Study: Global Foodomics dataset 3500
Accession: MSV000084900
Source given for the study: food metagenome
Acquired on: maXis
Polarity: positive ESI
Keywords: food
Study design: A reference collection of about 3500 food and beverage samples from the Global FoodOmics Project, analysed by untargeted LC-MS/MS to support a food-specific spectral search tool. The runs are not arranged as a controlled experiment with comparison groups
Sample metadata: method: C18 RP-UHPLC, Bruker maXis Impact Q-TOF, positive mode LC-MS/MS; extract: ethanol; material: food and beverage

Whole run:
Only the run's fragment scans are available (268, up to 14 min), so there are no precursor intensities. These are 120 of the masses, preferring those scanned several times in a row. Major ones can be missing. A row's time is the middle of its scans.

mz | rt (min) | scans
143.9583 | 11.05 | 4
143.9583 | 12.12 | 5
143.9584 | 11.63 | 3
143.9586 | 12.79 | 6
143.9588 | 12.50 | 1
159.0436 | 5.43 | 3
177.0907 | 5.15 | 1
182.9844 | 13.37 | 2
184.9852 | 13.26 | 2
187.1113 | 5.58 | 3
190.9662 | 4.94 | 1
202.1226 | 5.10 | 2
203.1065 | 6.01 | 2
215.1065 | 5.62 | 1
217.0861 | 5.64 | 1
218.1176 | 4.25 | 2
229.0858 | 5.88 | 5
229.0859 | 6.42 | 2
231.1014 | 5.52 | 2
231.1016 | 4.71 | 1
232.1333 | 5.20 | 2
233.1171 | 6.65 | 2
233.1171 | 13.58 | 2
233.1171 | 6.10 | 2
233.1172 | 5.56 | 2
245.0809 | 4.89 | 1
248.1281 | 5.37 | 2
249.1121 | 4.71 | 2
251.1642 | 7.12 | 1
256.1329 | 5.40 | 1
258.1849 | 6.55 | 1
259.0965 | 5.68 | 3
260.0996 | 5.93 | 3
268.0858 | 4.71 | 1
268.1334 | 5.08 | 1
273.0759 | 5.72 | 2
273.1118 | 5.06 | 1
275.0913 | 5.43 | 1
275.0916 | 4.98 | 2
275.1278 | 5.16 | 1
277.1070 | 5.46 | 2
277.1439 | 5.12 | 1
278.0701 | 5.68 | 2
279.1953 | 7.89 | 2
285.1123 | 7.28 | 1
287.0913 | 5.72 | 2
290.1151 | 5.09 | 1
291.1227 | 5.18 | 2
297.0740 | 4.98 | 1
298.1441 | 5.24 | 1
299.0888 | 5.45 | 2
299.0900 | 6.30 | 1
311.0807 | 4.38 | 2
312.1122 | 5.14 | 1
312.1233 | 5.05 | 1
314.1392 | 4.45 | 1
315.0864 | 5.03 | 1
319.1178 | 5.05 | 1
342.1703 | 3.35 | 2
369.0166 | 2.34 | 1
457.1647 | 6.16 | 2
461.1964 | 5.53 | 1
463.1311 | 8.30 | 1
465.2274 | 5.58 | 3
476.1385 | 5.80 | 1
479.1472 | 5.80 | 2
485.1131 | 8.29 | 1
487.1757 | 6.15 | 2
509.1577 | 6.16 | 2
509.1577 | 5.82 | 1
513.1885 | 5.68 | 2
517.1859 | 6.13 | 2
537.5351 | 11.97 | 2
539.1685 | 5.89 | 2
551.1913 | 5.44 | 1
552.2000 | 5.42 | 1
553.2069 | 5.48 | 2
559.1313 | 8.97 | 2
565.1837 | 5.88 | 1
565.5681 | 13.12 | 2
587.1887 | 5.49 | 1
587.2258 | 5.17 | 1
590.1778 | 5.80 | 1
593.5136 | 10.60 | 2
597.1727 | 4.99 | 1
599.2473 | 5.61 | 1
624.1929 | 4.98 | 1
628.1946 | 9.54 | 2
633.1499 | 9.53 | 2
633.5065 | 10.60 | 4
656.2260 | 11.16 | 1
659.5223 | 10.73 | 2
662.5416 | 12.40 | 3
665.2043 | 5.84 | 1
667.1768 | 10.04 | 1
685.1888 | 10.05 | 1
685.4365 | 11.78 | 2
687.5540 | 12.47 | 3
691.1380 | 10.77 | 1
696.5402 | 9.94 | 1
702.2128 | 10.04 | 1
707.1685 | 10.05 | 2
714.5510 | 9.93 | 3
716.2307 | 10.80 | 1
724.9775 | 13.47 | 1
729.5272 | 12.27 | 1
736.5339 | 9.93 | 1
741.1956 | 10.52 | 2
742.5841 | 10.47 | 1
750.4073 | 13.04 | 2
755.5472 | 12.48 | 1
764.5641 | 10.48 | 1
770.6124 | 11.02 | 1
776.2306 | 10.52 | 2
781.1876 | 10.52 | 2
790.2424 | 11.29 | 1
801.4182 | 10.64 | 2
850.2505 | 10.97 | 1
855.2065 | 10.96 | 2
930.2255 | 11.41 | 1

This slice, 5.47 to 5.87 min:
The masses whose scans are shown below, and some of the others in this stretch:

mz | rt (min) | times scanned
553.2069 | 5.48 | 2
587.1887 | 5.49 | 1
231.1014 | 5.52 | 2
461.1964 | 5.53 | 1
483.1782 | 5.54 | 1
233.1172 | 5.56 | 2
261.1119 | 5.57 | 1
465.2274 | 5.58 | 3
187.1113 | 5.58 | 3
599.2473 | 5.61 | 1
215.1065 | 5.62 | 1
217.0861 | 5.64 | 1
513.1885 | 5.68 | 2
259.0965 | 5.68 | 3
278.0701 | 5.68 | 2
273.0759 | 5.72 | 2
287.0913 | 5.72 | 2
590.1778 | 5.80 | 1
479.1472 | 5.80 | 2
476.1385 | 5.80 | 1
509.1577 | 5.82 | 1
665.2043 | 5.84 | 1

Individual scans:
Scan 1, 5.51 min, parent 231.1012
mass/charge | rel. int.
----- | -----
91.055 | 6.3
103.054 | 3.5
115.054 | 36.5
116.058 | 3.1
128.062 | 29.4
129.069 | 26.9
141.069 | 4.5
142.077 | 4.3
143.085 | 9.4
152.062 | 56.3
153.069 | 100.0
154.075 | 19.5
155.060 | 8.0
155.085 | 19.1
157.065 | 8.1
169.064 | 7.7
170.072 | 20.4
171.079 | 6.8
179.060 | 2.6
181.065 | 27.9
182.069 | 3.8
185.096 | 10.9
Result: Ion formula C14H15O3+; adduct and structure open.
Fragment ions:
- 91.055 C7H7+
- 115.054 C9H7+
- 128.062 C10H8+•
- 129.069 C10H9+
- 141.069 C11H9+ (C3H6O3 lost)
- 143.085 C11H11+ (C3H4O3 lost)
- 152.062 C12H8+•
- 153.069 C12H9+ (C2H6O3 lost)
- 155.085 C12H11+ (C2H4O3 lost)
- 157.065 C11H9O+ (C3H6O2 lost)
- 169.064 C12H9O+ (C2H6O2 lost)
- 170.072 C12H10O+•
- 181.065 C13H9O+
- 185.096 C13H13O+ (CH2O2 lost)

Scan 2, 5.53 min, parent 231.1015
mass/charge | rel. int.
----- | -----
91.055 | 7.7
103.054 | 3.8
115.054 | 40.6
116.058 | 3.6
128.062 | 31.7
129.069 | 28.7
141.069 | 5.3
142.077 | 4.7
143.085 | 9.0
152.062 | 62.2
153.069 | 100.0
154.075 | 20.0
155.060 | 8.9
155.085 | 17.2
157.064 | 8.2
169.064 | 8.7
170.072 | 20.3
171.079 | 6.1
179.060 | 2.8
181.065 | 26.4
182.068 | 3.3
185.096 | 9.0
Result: Ion formula C14H15O3+; adduct and structure open.
Fragment ions:
- 91.055 C7H7+
- 115.054 C9H7+
- 128.062 C10H8+•
- 129.069 C10H9+
- 141.069 C11H9+ (C3H6O3 lost)
- 143.085 C11H11+ (C3H4O3 lost)
- 152.062 C12H8+•
- 153.069 C12H9+ (C2H6O3 lost)
- 155.085 C12H11+ (C2H4O3 lost)
- 157.064 C11H9O+ (C3H6O2 lost)
- 169.064 C12H9O+ (C2H6O2 lost)
- 170.072 C12H10O+•
- 181.065 C13H9O+
- 185.096 C13H13O+ (CH2O2 lost)

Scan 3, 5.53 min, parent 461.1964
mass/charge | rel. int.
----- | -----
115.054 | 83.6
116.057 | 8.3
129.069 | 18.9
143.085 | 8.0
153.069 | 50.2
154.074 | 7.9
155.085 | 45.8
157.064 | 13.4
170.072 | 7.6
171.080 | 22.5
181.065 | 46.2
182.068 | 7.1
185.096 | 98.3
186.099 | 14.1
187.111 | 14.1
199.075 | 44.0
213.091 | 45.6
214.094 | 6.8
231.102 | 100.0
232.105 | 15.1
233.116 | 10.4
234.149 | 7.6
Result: The ion at 231.102 would be the monomer if this is a proton-bound dimer. Formula candidates: C16H33N2O13+ 0.09. By mass alone: 155.085 C12H11+, 143.085 C11H11+, 129.069 C10H9+, 115.054 C9H7+.

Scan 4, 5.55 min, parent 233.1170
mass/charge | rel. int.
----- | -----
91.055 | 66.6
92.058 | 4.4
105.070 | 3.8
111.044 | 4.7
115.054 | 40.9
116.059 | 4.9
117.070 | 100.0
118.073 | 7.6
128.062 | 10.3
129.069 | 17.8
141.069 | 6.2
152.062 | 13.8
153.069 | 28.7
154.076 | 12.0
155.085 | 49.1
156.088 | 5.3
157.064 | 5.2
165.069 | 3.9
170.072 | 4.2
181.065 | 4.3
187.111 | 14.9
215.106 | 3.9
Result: Dihydrokavain, C14H16O3, [M+H]+, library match (level 2). SMILES COC1=CC(=O)OC(CCc2ccccc2)C1. Compound class: Phenylpropanoids and polyketides > Kavalactones.
Fragment ions:
- 91.055 C7H7+ benzyl/tropylium
- 105.070 C8H9+ (*CCc1ccccc1)
- 111.044 C6H7O2+
- 115.054 C9H7+
- 117.070 C9H9+
- 128.062 C10H8+•
- 129.069 C10H9+
- 141.069 C11H9+ (C3H8O3 lost)
- 152.062 C12H8+•
- 153.069 C12H9+
- 155.085 C12H11+ (C2H6O3 lost)
- 157.064 C11H9O+ (C3H8O2 lost)
- 165.069 C13H9+
- 187.111 C13H15O+ (CH2O2 lost)
- 215.106 C14H15O2+ (H2O lost)

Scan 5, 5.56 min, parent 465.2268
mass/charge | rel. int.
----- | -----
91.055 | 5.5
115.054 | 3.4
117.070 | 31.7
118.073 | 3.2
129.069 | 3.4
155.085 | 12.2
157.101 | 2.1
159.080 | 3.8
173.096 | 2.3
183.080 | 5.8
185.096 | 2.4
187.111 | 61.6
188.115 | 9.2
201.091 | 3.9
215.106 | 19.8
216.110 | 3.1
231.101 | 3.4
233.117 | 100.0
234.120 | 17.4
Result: Elutes with scan 4, and the two masses fit one molecule, C14H16O3, as [M+H]+ there and [2M+H]+ here. So this ion is probably C28H33O6+.
Fragment ions:
- 91.055 C7H7+
- 117.070 C9H9+
- 155.085 C12H11+
- 183.080 C13H11O+
- 187.111 C13H15O+
- 215.106 C14H15O2+
- 233.117 C14H17O3+

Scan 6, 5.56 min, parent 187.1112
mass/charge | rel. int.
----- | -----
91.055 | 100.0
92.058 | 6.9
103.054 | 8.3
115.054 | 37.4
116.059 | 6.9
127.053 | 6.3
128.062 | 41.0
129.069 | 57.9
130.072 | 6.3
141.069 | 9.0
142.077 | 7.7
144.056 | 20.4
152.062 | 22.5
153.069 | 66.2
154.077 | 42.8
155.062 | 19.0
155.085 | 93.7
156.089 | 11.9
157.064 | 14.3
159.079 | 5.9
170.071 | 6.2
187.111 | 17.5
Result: Ion formula probably C13H15O+. Possibly formed in the source.
Fragment ions:
- 91.055 C7H7+ (C6H8O lost)
- 103.054 C8H7+ (C5H8O lost)
- 115.054 C9H7+ (C4H8O lost)
- 127.053 C10H7+ (C3H8O lost)
- 128.062 C10H8+•
- 129.069 C10H9+ (C3H6O lost)
- 141.069 C11H9+ (C2H6O lost)
- 144.056 C10H8O+•
- 153.069 C12H9+
- 154.077 C12H10+•
- 155.085 C12H11+ (CH4O lost)
- 157.064 C11H9O+ (C2H6 lost)
- 159.079 C11H11O+ (C2H4 lost)
- 187.111 C13H15O+ precursor

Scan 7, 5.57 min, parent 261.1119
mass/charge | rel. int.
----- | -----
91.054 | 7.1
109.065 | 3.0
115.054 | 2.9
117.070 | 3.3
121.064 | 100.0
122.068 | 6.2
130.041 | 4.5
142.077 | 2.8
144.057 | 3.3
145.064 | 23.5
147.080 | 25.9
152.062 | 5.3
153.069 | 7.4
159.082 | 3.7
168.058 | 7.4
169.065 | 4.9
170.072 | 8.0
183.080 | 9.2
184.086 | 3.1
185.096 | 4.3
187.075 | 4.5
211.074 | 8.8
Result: Ion formula C15H17O4+; adduct and structure open.
Fragment ions:
- 91.054 C7H7+
- 121.064 C8H9O+
- 145.064 C10H9O+
- 147.080 C10H11O+
- 153.069 C12H9+
- 169.065 C12H9O+ (C3H8O3 lost)
- 183.080 C13H11O+ (C2H6O3 lost)
- 185.096 C13H13O+ (C2H4O3 lost)
- 187.075 C12H11O2+ (C3H6O2 lost)
- 211.074 C14H11O2+

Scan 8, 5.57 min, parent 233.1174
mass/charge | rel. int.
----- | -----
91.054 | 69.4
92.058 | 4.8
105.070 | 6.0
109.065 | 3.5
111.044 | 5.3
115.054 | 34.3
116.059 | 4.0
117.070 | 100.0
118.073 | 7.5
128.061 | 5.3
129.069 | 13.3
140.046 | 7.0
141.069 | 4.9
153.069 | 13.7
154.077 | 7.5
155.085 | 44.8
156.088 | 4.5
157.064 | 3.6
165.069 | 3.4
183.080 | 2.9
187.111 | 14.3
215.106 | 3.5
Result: [M+H]+ of Dihydrokavain (C14H16O3); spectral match. COC1=CC(=O)OC(CCc2ccccc2)C1 Regioisomers cannot be ruled out by MS2. Belongs to Phenylpropanoids and polyketides / Kavalactones.
Fragment ions:
- 91.054 C7H7+ benzyl/tropylium
- 105.070 C8H9+ (*CCc1ccccc1)
- 109.065 C7H9O+
- 111.044 C6H7O2+
- 115.054 C9H7+
- 117.070 C9H9+
- 129.069 C10H9+
- 141.069 C11H9+ (C3H8O3 lost)
- 153.069 C12H9+
- 155.085 C12H11+ (C2H6O3 lost)
- 157.064 C11H9O+ (C3H8O2 lost)
- 165.069 C13H9+
- 183.080 C13H11O+
- 187.111 C13H15O+ (CH2O2 lost)
- 215.106 C14H15O2+ (H2O lost)

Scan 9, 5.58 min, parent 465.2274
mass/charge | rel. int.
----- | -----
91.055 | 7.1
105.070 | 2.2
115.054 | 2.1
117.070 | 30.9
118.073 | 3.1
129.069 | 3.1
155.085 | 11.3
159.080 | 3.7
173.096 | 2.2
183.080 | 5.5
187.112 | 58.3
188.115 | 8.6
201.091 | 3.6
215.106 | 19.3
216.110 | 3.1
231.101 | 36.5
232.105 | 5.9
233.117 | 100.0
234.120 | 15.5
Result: Elutes with scan 4, and the two masses fit one molecule, C14H16O3, as [M+H]+ there and [2M+H]+ here. The ion is then C28H33O6+.
Fragment ions:
- 91.055 C7H7+
- 117.070 C9H9+
- 155.085 C12H11+
- 183.080 C13H11O+
- 187.112 C13H15O+
- 215.106 C14H15O2+
- 231.101 C14H15O3+
- 233.117 C14H17O3+

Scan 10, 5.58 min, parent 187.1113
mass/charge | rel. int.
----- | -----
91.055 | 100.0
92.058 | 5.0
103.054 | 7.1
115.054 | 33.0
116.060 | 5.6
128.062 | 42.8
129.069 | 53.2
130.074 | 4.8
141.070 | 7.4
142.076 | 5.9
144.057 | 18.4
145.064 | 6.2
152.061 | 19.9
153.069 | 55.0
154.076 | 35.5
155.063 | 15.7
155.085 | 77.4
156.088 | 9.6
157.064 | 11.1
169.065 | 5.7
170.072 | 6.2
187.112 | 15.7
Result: Ion formula probably C13H15O+. Possibly formed in the source.
Fragment ions:
- 91.055 C7H7+ (C6H8O lost)
- 103.054 C8H7+ (C5H8O lost)
- 115.054 C9H7+ (C4H8O lost)
- 128.062 C10H8+•
- 129.069 C10H9+ (C3H6O lost)
- 141.070 C11H9+ (C2H6O lost)
- 144.057 C10H8O+•
- 145.064 C10H9O+ (C3H6 lost)
- 153.069 C12H9+
- 155.085 C12H11+ (CH4O lost)
- 157.064 C11H9O+ (C2H6 lost)
- 187.112 C13H15O+ precursor

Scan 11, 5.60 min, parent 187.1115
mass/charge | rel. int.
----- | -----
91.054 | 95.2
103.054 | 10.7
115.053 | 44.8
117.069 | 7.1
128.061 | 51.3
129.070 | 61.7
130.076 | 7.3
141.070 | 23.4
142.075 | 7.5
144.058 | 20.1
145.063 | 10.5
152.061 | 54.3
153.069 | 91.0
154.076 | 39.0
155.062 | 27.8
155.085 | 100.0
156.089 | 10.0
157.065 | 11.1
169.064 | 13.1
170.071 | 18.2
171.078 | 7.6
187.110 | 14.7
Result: Ion formula probably C13H15O+. Possibly formed in the source.
Fragment ions:
- 91.054 C7H7+ (C6H8O lost)
- 103.054 C8H7+ (C5H8O lost)
- 115.053 C9H7+ (C4H8O lost)
- 117.069 C9H9+ (C4H6O lost)
- 128.061 C10H8+•
- 129.070 C10H9+ (C3H6O lost)
- 141.070 C11H9+ (C2H6O lost)
- 144.058 C10H8O+•
- 153.069 C12H9+
- 155.085 C12H11+ (CH4O lost)
- 157.065 C11H9O+ (C2H6 lost)
- 187.110 C13H15O+ precursor

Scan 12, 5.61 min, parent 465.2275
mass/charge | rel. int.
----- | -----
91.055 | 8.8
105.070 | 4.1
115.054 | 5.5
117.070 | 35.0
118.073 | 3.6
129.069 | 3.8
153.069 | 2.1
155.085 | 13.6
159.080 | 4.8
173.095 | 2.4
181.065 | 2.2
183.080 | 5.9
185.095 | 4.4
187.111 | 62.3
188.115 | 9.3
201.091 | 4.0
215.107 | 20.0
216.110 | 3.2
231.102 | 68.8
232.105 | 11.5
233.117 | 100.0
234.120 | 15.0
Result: Elutes with scan 4, and together they fit one molecule, C14H16O3, as [M+H]+ there and [2M+H]+ here. The ion is then C28H33O6+.
Fragment ions:
- 91.055 C7H7+
- 105.070 C8H9+
- 115.054 C9H7+
- 117.070 C9H9+
- 155.085 C12H11+
- 159.080 C11H11O+
- 183.080 C13H11O+
- 185.095 C13H13O+
- 187.111 C13H15O+
- 201.091 C13H13O2+
- 215.107 C14H15O2+
- 231.102 C14H15O3+
- 233.117 C14H17O3+

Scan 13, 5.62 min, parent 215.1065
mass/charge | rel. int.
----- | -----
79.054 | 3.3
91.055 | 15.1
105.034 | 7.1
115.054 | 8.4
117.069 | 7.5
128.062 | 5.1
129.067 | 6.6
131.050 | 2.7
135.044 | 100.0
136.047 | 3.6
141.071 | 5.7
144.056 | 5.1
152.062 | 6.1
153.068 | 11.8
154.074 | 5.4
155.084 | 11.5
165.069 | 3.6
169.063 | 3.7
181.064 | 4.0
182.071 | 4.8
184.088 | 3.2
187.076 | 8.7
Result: Comes out with scan 4, and together they fit one molecule, C14H16O3, as [M+H]+ there and [M+H-H2O]+ here. The ion is then C14H15O2+.
Fragment ions:
- 91.055 C7H7+
- 105.034 C7H5O+
- 115.054 C9H7+
- 117.069 C9H9+ (C5H6O2 lost)
- 135.044 C8H7O2+ (C6H8 lost)
- 181.064 C13H9O+

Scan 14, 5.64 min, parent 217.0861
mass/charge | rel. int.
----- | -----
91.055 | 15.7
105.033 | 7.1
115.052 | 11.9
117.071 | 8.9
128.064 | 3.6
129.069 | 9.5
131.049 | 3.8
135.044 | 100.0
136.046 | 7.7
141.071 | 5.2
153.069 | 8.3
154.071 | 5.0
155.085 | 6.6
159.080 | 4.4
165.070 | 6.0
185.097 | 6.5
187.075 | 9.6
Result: Ion formula probably C13H13O3+.
Candidates for C13H12O3 [M+H]+, with the chance of each:
- 6-(3,4-Methylenedioxyphenyl)-3,5-hexadien-2-one, CC(=O)C=CC=Cc1ccc2c(c1)OCO2, p=0.13
- something else, p=0.87
Fragment ions:
- 91.055 C7H7+
- 105.033 C7H5O+
- 129.069 C10H9+ (C3H4O3 lost)
- 135.044 C8H7O2+ (C5H6O lost)
- 153.069 C12H9+ (CH2O2 + H2O lost)
- 155.085 C12H11+ (CH2O3 lost)
- 159.080 C11H11O+ (C2H2O2 lost)
- 187.075 C12H11O2+ (CH2O lost)

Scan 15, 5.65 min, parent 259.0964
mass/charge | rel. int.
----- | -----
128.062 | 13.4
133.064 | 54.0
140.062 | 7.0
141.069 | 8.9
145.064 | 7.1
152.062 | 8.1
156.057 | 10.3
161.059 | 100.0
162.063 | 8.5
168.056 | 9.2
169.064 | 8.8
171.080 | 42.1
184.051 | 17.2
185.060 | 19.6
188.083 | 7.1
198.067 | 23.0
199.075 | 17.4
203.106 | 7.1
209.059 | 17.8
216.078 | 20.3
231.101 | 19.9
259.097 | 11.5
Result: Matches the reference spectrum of Yangonin. Formula C15H14O4, ion [M+H]+, structure O(C)c1ccc(C=Cc2cc(OC)cc(=O)o2)cc1. Belongs to Phenylpropanoids and polyketides / Kavalactones.
Fragment ions:
- 128.062 C10H8+•
- 133.064 C9H9O+ (*C=Cc1ccc(OC)cc1)
- 141.069 C11H9+
- 145.064 C10H9O+
- 156.057 C11H8O+•
- 161.059 C10H9O2+ (C5H6O2 lost)
- 169.064 C12H9O+ (C3H6O3 lost)
- 171.080 C12H11O+ (C3H4O3 lost)
- 184.051 C12H8O2+•
- 185.060 C12H9O2+ (C3H6O2 lost)
- 198.067 C13H10O2+•
- 199.075 C13H11O2+ (C2H4O2 lost)
- 203.106 C13H15O2+ (C2O2 lost)
- 209.059 C14H9O2+
- 216.078 C13H12O3+•
- 231.101 C14H15O3+ (CO lost)
- 259.097 C15H15O4+ precursor

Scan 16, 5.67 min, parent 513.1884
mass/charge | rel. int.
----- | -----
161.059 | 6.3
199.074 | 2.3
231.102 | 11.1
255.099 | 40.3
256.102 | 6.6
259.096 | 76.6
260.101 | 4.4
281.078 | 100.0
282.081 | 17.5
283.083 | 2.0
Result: Ion formula probably C29H30NaO7+.
Fragment ions:
- 161.059 C10H9O2+
- 231.102 C14H15O3+
- 255.099 C14H16NaO3+
- 259.096 C15H15O4+
- 281.078 C15H14NaO4+

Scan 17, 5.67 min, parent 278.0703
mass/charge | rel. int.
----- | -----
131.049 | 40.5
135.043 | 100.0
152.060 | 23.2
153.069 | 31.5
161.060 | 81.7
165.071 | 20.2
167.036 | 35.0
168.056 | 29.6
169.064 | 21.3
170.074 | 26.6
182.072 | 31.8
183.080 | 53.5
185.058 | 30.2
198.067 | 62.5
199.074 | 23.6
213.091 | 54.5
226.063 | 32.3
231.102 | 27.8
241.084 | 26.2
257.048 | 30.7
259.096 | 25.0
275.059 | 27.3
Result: Unassigned.

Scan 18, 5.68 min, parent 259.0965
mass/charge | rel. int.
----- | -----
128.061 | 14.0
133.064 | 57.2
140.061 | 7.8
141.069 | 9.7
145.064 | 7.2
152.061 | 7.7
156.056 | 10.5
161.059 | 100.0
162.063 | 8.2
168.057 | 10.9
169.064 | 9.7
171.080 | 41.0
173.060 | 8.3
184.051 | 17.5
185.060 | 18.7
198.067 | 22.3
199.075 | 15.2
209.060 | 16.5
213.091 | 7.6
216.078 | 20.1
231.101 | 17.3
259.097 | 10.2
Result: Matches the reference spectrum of Yangonin. Formula C15H14O4, ion [M+H]+, structure COc1ccc(C=Cc2cc(OC)cc(=O)o2)cc1. Class: Phenylpropanoids and polyketides > Kavalactones.
Fragment ions:
- 128.061 C10H8+•
- 133.064 C9H9O+ (*C=Cc1ccc(OC)cc1)
- 141.069 C11H9+
- 145.064 C10H9O+
- 156.056 C11H8O+•
- 161.059 C10H9O2+ (C5H6O2 lost)
- 168.057 C12H8O+•
- 169.064 C12H9O+ (C3H6O3 lost)
- 171.080 C12H11O+ (C3H4O3 lost)
- 173.060 C11H9O2+ (C4H6O2 lost)
- 184.051 C12H8O2+•
- 185.060 C12H9O2+ (C3H6O2 lost)
- 198.067 C13H10O2+•
- 199.075 C13H11O2+ (C2H4O2 lost)
- 209.060 C14H9O2+
- 213.091 C14H13O2+ (CH2O2 lost)
- 216.078 C13H12O3+•
- 231.101 C14H15O3+ (CO lost)
- 259.097 C15H15O4+ precursor

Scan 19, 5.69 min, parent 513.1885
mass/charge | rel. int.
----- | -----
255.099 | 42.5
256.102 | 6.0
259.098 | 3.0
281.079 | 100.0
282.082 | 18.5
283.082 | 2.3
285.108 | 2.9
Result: Ion formula probably C29H30NaO7+.
Fragment ions:
- 255.099 C14H16NaO3+
- 281.079 C15H14NaO4+

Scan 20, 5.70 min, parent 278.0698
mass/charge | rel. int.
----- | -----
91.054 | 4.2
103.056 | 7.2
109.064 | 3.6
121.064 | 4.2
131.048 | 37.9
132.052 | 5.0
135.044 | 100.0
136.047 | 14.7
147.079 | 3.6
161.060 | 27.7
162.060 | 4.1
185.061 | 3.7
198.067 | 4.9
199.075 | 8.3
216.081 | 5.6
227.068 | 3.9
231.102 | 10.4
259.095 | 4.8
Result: Formula candidates: C13H13ClN3O2+ 0.09.

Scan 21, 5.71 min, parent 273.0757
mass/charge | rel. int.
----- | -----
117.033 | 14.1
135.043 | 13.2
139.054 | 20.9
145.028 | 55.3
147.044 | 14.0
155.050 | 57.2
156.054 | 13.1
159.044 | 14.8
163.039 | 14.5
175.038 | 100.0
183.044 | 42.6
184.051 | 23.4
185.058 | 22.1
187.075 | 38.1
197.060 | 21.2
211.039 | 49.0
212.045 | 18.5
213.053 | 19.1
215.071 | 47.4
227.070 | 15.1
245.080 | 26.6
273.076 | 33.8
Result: [M+H]+ of C15H12O5; best candidate, uncertain: COc1cc(C=Cc2ccc3c(c2)OCO3)oc(=O)c1.
Candidates for C15H12O5 [M+H]+, with the chance of each:
- COc1cc(C=Cc2ccc3c(c2)OCO3)oc(=O)c1, p=0.50
- O=C(C=Cc1ccc2c(c1)OCO2)C1C(=O)CCC1=O, p=0.04
- something else, p=0.46
Fragment ions:
- 117.033 C8H5O+
- 135.043 C8H7O2+
- 139.054 C11H7+
- 145.028 C9H5O2+
- 147.044 C9H7O2+
- 159.044 C10H7O2+
- 163.039 C9H7O3+
- 175.038 C10H7O3+ (C5H6O2 lost)
- 183.044 C12H7O2+ (C3H6O3 lost)
- 184.051 C12H8O2+•
- 187.075 C12H11O2+ (C3H2O3 lost)
- 197.060 C13H9O2+ (C2H4O3 lost)
- 211.039 C13H7O3+ (C2H6O2 lost)
- 213.053 C13H9O3+ (C2H4O2 lost)
- 227.070 C14H11O3+ (CH2O2 lost)
- 245.080 C14H13O4+ (CO lost)
- 273.076 C15H13O5+ precursor

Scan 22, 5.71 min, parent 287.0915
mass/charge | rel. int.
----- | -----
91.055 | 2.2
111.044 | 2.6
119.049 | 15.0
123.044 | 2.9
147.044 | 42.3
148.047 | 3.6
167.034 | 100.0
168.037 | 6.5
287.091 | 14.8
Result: Putatively Sakuranetin (C16H14O5, [M+H]+): C1(=O)CC(c2ccc(O)cc2)Oc2cc(OC)cc(O)c21. Compound class: Phenylpropanoids and polyketides > Flavonoids.
Fragment ions:
- 111.044 C6H7O2+
- 119.049 C8H7O+
- 123.044 C7H7O2+
- 147.044 C9H7O2+
- 167.034 C8H7O4+
- 287.091 C16H15O5+ precursor

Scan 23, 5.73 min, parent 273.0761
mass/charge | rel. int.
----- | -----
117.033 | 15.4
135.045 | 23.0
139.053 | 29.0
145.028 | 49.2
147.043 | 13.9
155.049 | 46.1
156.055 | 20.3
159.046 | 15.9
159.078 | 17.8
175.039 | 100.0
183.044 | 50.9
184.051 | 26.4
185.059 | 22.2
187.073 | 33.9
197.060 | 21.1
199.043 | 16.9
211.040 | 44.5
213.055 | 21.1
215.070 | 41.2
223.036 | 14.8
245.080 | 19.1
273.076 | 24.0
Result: Ion C15H13O5+, likely [M+H]+ of C15H12O5; structure open.
Candidates for C15H12O5 [M+H]+, with the chance of each:
- COc1cc(C=Cc2ccc3c(c2)OCO3)oc(=O)c1, p=0.51
- O=C(C=Cc1ccc2c(c1)OCO2)C1C(=O)CCC1=O, p=0.04
- something else, p=0.45
Fragment ions:
- 117.033 C8H5O+
- 145.028 C9H5O2+
- 147.043 C9H7O2+
- 155.049 C11H7O+
- 175.039 C10H7O3+ (C5H6O2 lost)
- 183.044 C12H7O2+ (C3H6O3 lost)
- 184.051 C12H8O2+•
- 185.059 C12H9O2+ (C3H4O3 lost)
- 197.060 C13H9O2+ (C2H4O3 lost)
- 213.055 C13H9O3+ (C2H4O2 lost)
- 215.070 C13H11O3+ (C2H2O2 lost)
- 245.080 C14H13O4+ (CO lost)
- 273.076 C15H13O5+ precursor

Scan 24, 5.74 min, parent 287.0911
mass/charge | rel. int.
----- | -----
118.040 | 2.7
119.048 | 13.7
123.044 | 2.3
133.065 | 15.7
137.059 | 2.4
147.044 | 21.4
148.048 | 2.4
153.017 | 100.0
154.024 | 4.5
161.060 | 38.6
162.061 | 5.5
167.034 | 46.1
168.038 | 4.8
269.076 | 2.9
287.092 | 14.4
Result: Putatively isosakuranetin (C16H14O5, [M+H]+): Oc1cc(O)c2c(c1)OC(c1ccc(OC)cc1)CC2=O. (Phenylpropanoids and polyketides > Flavonoids).
Fragment ions:
- 123.044 C7H7O2+
- 133.065 C9H9O+
- 137.059 C8H9O2+
- 147.044 C9H7O2+
- 153.017 C7H5O4+
- 161.060 C10H9O2+
- 167.034 C8H7O4+
- 287.092 C16H15O5+ precursor

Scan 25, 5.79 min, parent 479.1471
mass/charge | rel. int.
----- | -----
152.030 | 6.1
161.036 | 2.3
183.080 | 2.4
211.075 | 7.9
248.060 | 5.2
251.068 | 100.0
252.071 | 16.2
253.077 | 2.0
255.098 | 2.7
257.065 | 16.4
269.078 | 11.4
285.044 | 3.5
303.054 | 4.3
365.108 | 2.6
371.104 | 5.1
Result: Ion formula C28H24NaO6+; adduct and structure open. A better scan would help confirm this.
Fragment ions:
- 211.075 C14H11O2+
- 251.068 C14H12NaO3+
- 269.078 C14H14NaO4+

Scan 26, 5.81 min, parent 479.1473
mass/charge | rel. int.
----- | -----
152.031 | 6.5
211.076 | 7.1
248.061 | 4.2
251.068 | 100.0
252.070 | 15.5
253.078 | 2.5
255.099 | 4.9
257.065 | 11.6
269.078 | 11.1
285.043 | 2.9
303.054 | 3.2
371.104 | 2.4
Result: Ion formula C28H24NaO6+; adduct and structure open. Class: Coumarins and derivatives.
Fragment ions:
- 251.068 C14H12NaO3+
- 255.099 C14H16NaO3+
- 269.078 C14H14NaO4+

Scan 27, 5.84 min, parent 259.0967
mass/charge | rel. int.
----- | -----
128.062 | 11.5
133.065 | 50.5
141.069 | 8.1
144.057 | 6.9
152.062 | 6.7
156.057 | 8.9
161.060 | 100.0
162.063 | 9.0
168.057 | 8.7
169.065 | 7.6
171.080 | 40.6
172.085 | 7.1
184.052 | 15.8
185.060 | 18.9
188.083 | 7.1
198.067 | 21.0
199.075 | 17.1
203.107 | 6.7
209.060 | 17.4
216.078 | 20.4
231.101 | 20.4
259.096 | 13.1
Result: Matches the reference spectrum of Yangonin. Formula C15H14O4, ion [M+H]+, structure COc1ccc(C=Cc2cc(OC)cc(=O)o2)cc1. A positional isomer or stereoisomer could give the same spectrum. Class: Phenylpropanoids and polyketides > Kavalactones.
Fragment ions:
- 128.062 C10H8+•
- 133.065 C9H9O+ (*C=Cc1ccc(OC)cc1)
- 141.069 C11H9+
- 161.060 C10H9O2+ (C5H6O2 lost)
- 169.065 C12H9O+ (C3H6O3 lost)
- 171.080 C12H11O+ (C3H4O3 lost)
- 184.052 C12H8O2+•
- 185.060 C12H9O2+ (C3H6O2 lost)
- 198.067 C13H10O2+•
- 199.075 C13H11O2+ (C2H4O2 lost)
- 203.107 C13H15O2+ (C2O2 lost)
- 209.060 C14H9O2+
- 216.078 C13H12O3+•
- 231.101 C14H15O3+ (CO lost)
- 259.096 C15H15O4+ precursor

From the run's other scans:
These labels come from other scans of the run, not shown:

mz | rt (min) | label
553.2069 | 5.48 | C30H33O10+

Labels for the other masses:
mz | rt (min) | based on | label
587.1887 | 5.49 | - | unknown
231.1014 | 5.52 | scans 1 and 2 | C14H15O3+
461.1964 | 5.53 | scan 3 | unknown
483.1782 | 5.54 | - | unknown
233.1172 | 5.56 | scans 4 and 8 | putatively Dihydrokavain, C14H16O3 [M+H]+
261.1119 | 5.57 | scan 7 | C15H17O4+
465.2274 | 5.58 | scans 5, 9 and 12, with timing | probably [2M+H]+ of the molecule that gives 233.1172 (putatively Dihydrokavain)
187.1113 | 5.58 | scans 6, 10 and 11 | tentatively C13H15O+
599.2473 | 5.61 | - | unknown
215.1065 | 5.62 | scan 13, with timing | probably [M+H-H2O]+ of the molecule that gives 233.1172 (putatively Dihydrokavain)
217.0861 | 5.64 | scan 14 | tentatively C13H13O3+
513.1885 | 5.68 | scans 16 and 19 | tentatively C29H30NaO7+
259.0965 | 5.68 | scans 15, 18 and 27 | putatively Yangonin, C15H14O4 [M+H]+
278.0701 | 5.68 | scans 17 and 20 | unknown
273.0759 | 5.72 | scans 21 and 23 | tentatively COc1cc(C=Cc2ccc3c(c2)OCO3)oc(=O)c1, C15H12O5 [M+H]+
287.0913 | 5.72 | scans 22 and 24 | putatively Sakuranetin, C16H14O5 [M+H]+
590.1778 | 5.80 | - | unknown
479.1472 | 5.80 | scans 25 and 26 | probably C28H24NaO6+
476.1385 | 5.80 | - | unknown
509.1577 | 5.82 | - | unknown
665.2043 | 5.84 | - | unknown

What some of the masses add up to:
- At 5.56 min, 3 masses probably come from one molecule, putatively Dihydrokavain (C14H16O3): 233.1172 [M+H]+, 215.1065 [M+H-H2O]+ and 465.2274 [2M+H]+.